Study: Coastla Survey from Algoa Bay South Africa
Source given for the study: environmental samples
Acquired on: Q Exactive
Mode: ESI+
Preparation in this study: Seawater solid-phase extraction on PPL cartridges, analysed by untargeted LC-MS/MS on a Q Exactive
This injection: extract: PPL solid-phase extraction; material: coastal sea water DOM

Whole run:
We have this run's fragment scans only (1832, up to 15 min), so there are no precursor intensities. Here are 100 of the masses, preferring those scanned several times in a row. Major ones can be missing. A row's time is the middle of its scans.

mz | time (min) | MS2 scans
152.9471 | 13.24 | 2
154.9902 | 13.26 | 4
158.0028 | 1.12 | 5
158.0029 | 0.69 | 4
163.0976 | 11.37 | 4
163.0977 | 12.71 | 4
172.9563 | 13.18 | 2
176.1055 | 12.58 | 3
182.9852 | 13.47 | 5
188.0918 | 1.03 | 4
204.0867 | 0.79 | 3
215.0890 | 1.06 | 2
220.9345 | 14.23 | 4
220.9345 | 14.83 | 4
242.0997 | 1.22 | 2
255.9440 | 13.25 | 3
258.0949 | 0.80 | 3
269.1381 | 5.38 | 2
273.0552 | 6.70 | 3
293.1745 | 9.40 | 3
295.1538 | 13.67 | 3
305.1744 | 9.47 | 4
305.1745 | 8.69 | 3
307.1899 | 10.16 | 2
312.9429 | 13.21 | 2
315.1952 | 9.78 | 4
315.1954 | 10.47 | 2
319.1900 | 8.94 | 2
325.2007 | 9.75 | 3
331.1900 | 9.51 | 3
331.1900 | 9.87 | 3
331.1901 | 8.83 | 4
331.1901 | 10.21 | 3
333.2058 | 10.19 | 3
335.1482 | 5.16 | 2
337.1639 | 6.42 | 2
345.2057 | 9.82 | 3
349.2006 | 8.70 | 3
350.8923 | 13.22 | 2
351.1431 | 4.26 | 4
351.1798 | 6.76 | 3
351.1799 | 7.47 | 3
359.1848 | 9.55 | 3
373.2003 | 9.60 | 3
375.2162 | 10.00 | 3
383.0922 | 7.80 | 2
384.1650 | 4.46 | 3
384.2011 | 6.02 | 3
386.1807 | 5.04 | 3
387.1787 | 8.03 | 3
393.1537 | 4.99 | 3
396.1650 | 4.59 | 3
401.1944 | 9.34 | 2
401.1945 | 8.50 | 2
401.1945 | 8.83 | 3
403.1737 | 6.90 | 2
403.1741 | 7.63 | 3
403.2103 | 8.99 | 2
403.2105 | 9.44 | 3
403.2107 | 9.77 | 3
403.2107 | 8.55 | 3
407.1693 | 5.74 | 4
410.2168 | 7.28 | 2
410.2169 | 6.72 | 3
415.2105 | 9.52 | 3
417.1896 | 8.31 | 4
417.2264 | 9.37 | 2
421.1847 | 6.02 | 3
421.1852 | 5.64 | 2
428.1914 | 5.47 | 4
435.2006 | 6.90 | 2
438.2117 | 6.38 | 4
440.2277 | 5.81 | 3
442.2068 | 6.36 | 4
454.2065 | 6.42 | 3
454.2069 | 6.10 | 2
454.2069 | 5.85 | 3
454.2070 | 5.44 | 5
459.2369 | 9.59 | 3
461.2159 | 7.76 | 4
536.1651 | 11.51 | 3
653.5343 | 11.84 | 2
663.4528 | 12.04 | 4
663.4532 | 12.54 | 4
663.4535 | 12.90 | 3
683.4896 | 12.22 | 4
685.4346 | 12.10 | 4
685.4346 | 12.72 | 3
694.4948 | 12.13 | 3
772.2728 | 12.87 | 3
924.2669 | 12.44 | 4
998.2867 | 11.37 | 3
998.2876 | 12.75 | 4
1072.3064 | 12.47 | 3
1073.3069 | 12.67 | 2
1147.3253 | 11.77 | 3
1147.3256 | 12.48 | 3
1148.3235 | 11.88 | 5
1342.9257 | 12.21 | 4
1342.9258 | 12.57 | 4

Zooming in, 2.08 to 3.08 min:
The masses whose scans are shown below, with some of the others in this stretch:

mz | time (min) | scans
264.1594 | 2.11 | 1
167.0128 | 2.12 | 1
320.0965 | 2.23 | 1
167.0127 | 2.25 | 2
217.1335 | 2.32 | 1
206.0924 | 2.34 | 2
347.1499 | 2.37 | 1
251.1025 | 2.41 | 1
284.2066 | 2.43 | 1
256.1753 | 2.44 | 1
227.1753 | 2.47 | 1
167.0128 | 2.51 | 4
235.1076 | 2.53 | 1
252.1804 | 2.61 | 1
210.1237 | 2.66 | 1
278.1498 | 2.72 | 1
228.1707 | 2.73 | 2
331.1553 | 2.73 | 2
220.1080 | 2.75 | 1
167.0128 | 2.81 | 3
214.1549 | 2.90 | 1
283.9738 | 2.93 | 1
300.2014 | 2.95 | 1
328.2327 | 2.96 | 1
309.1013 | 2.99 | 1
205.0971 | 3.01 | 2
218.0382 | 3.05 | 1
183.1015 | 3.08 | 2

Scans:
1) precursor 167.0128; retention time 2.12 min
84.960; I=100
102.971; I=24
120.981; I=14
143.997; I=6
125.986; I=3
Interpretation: Likely inorganic or metal-containing ion. (p = 0.80)

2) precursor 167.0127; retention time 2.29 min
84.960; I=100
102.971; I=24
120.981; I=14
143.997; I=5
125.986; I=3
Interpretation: Likely inorganic or metal-containing ion. (p = 0.80)

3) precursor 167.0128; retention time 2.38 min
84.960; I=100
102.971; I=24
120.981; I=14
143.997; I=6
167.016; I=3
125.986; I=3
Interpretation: Likely inorganic or metal-containing ion. (p = 0.80)

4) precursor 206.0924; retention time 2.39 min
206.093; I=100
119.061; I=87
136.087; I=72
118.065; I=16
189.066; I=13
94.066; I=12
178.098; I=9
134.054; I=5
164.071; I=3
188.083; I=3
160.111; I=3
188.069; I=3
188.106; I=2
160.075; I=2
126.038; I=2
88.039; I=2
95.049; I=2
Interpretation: The ion is C10H12N3O2+. (p = 0.99).
Peaks: 94.066 = C6H8N+ (C4H4N2O2 lost); 118.065 = C8H8N+ (C2H4N2O2 lost); 119.061 = C7H7N2+ (C3H5NO2 lost); 136.087 = C7H10N3+ (C3H2O2 lost); 178.098 = C9H12N3O+ (CO lost); 189.066 = C10H9N2O2+ (NH3 lost); 206.093 = precursor

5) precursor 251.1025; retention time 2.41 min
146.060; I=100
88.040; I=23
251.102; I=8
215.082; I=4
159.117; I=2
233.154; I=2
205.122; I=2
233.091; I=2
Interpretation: Likely formula C12H14N2O4 ([M+H]+, ion C12H15N2O4+). (p = 0.78).
Peaks: 88.040 = C3H6NO2+ (C9H9NO2 lost); 146.060 = C9H8NO+ (C3H7NO3 lost); 251.102 = precursor
Possible structures for C12H14N2O4 [M+H]+ (probability): COC(=O)C(N)CC1(O)C(=O)Nc2ccccc21 (in silico) (0.10); something else (0.90)

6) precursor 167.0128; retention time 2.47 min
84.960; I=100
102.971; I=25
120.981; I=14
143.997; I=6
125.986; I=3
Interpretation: Likely inorganic or metal-containing ion. (p = 0.80)

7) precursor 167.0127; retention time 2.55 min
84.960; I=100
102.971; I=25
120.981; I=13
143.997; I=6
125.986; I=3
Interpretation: Likely inorganic or metal-containing ion. (p = 0.80)

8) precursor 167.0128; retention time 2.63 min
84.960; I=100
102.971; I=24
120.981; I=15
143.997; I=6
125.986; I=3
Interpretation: Likely inorganic or metal-containing ion. (p = 0.80)

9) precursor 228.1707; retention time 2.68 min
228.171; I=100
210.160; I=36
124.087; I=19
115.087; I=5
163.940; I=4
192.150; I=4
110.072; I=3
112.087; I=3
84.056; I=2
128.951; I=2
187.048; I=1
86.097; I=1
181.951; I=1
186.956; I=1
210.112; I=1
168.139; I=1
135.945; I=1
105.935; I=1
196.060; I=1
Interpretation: The ion is C11H22N3O2+. (p = 0.91).
Peaks: 84.056 = C3H6N3+ (C8H16O2 lost); 110.072 = C5H8N3+ (C6H14O2 lost); 112.087 = C5H10N3+ (C6H12O2 lost); 115.087 = C5H11N2O+ (C6H11NO lost); 124.087 = C6H10N3+ (C5H12O2 lost); 192.150 = C11H18N3+ (2 H2O lost); 210.160 = C11H20N3O+ (H2O lost); 228.171 = precursor

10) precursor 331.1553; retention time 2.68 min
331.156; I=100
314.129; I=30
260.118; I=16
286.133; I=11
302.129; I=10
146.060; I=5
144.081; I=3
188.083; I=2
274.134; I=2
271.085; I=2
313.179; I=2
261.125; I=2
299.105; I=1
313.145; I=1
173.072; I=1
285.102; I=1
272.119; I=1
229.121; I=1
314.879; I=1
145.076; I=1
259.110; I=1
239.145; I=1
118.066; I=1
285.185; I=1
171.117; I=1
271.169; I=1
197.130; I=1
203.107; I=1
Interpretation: Best ion formula, uncertain: C20H19N4O+. (p = 0.66).
Peaks: 144.081 = C10H10N+ (C10H9N3O lost); 146.060 = C9H8NO+ (C11H11N3 lost); 173.072 = C10H9N2O+ (C10H10N2 lost); 188.083 = C10H10N3O+ (C10H9N lost); 260.118 = C17H14N3+ (C3H5NO lost); 272.119 = C18H14N3+ (C2H5NO lost); 274.134 = C18H16N3+ (C2H3NO lost); 286.133 = C19H16N3+ (CH3NO lost); 302.129 = C19H16N3O+ (CH3N lost); 313.145 = C20H17N4+ (H2O lost); 314.129 = C20H16N3O+ (NH3 lost); 331.156 = precursor

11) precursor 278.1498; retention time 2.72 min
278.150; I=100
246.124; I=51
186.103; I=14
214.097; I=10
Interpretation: Best ion formula, uncertain: C14H20N3O3+. (p = 0.69).
Peaks: 186.103 = C11H12N3+ (C3H8O3 lost); 214.097 = C12H12N3O+; 246.124 = C13H16N3O2+ (CH4O lost); 278.150 = precursor

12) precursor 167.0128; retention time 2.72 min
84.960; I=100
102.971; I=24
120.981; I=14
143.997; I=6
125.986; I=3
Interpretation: Likely inorganic or metal-containing ion. (p = 0.80)

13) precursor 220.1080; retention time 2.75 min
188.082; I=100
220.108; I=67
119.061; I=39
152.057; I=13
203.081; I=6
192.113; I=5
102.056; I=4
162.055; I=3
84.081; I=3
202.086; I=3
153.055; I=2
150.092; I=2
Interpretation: Best ion formula, uncertain: C11H14N3O2+. (p = 0.75).
Peaks: 102.056 = C4H8NO2+ (C7H6N2 lost); 119.061 = C7H7N2+ (C4H7NO2 lost); 188.082 = C10H10N3O+ (CH4O lost); 192.113 = C10H14N3O+ (CO lost); 220.108 = precursor

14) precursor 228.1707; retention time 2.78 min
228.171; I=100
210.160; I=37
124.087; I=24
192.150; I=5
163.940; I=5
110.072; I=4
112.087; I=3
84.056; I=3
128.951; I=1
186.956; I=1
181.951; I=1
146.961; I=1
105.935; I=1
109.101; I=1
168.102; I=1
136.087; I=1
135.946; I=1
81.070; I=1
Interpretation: The ion is C11H22N3O2+. (p = 0.91).
Peaks: 84.056 = C3H6N3+ (C8H16O2 lost); 110.072 = C5H8N3+ (C6H14O2 lost); 112.087 = C5H10N3+ (C6H12O2 lost); 124.087 = C6H10N3+ (C5H12O2 lost); 192.150 = C11H18N3+ (2 H2O lost); 210.160 = C11H20N3O+ (H2O lost); 228.171 = precursor

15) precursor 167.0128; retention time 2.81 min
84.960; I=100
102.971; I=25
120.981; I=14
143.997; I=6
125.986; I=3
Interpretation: Likely inorganic or metal-containing ion. (p = 0.80)

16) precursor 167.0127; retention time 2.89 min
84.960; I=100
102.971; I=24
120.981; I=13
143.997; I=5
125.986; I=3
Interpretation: Likely inorganic or metal-containing ion. (p = 0.80)

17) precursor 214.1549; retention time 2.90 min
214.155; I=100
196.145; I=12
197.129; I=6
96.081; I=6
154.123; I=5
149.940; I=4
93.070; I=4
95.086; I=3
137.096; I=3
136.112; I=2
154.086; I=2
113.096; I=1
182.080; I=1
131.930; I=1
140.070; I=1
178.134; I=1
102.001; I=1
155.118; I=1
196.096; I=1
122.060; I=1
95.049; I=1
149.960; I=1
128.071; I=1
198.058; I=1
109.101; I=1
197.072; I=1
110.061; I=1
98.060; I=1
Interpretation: Likely formula C10H19N3O2 ([M+H]+, ion C10H20N3O2+). (p = 0.86).
Peaks: 93.070 = C7H9+ (C3H11N3O2 lost); 95.049 = C6H7O+ (C4H13N3O lost); 95.086 = C7H11+ (C3H9N3O2 lost); 96.081 = C6H10N+ (C4H10N2O2 lost); 98.060 = C5H8NO+ (C5H12N2O lost); 109.101 = C8H13+ (C2H7N3O2 lost); 110.061 = C6H8NO+ (C4H12N2O lost); 113.096 = C7H13O+ (C3H7N3O lost); 122.060 = C7H8NO+; 128.071 = C6H10NO2+ (C4H10N2 lost); 136.112 = C9H14N+ (CH6N2O2 lost); 137.096 = C9H13O+ (CH7N3O lost); 140.070 = C7H10NO2+ (C3H10N2 lost); 154.086 = C8H12NO2+ (C2H8N2 lost); 154.123 = C9H16NO+ (CH4N2O lost); 155.118 = C8H15N2O+ (C2H5NO lost); 178.134 = C10H16N3+ (2 H2O lost); 196.145 = C10H18N3O+ (H2O lost); 197.129 = C10H17N2O2+ (NH3 lost); 214.155 = precursor

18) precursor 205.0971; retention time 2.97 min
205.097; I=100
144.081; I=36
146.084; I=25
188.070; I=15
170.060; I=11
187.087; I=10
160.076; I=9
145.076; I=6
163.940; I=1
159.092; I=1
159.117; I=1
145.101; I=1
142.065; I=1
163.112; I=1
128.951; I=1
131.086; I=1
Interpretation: Likely formula C11H12N2O2 ([M+H]+, ion C11H13N2O2+). (p = 0.75).
Peaks: 144.081 = C10H10N+ (CH3NO2 lost); 145.076 = C9H9N2+ (C2H4O2 lost); 146.084 = C9H10N2+•; 160.076 = C10H10NO+ (CH3NO lost); 170.060 = C11H8NO+ (H2O + NH3 lost); 187.087 = C11H11N2O+ (H2O lost); 188.070 = C11H10NO2+ (NH3 lost); 205.097 = precursor

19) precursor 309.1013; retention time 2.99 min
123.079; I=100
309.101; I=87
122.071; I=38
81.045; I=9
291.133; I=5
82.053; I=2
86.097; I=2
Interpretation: Best ion formula, uncertain: C13H17N4O3S+. (p = 0.66).
Peaks: 81.045 = C4H5N2+; 122.071 = C6H8N3+ (C7H9NO3S lost); 123.079 = C6H9N3+•; 309.101 = precursor
Possible structures (probability): cycotiamine, CC(=C1CCOC(=O)S1)N(C=O)Cc1cnc(C)nc1N as [M+H]+ (0.30); Cc1ncc(C[n+]2csc(CCOC(=O)O)c2C)c(N)n1 as [M]+ (in silico) (0.06); something else (0.64)

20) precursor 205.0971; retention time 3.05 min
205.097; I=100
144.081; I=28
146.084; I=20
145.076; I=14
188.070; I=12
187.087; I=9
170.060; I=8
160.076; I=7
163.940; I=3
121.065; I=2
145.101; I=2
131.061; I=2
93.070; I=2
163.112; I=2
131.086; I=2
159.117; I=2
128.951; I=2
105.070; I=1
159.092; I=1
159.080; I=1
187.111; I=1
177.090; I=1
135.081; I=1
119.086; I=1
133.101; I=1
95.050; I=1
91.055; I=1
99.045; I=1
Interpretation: Likely formula C11H12N2O2 ([M+H]+, ion C11H13N2O2+). (p = 0.73).
Peaks: 93.070 = C7H9+ (C4H4N2O2 lost); 105.070 = C8H9+ (C3H4N2O2 lost); 121.065 = C8H9O+ (C3H4N2O lost); 131.061 = C8H7N2+ (C3H6O2 lost); 131.086 = C10H11+ (CH2N2O2 lost); 144.081 = C10H10N+ (CH3NO2 lost); 145.076 = C9H9N2+ (C2H4O2 lost); 146.084 = C9H10N2+•; 159.092 = C10H11N2+ (CH2O2 lost); 160.076 = C10H10NO+ (CH3NO lost); 170.060 = C11H8NO+ (H2O + NH3 lost); 187.087 = C11H11N2O+ (H2O lost); 188.070 = C11H10NO2+ (NH3 lost); 205.097 = precursor

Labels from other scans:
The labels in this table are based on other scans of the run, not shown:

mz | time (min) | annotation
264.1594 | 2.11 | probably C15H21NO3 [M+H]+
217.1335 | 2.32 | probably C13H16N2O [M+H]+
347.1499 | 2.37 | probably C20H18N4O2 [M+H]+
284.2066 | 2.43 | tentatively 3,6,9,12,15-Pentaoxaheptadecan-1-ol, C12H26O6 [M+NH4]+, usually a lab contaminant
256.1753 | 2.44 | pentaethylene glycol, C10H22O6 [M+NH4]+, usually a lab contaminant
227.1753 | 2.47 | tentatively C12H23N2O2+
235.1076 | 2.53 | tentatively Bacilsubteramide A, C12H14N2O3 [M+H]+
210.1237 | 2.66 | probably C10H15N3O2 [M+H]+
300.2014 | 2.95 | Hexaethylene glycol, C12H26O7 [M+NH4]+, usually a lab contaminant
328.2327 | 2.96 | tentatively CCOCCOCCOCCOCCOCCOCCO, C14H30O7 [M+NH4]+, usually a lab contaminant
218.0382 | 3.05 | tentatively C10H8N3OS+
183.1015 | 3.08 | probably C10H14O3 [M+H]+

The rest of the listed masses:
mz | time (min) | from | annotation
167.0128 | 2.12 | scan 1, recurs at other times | probably an inorganic or metal-containing ion (perhaps background, or a peak's tail)
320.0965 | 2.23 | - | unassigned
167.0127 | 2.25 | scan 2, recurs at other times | probably an inorganic or metal-containing ion (perhaps background, or a peak's tail)
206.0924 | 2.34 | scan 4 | C10H12N3O2+
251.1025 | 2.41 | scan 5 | probably C12H14N2O4 [M+H]+
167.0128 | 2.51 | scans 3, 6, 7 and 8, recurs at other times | probably an inorganic or metal-containing ion (perhaps background, or a peak's tail)
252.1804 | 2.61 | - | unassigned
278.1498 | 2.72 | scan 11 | tentatively C14H20N3O3+
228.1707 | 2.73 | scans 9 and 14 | C11H22N3O2+
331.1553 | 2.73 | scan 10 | tentatively C20H19N4O+
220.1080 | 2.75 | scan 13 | tentatively C11H14N3O2+
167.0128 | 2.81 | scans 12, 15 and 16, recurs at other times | probably an inorganic or metal-containing ion (perhaps background, or a peak's tail)
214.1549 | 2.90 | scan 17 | probably C10H19N3O2 [M+H]+
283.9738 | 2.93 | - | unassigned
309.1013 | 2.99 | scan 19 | tentatively C13H17N4O3S+
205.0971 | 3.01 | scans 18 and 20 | probably C11H12N2O2 [M+H]+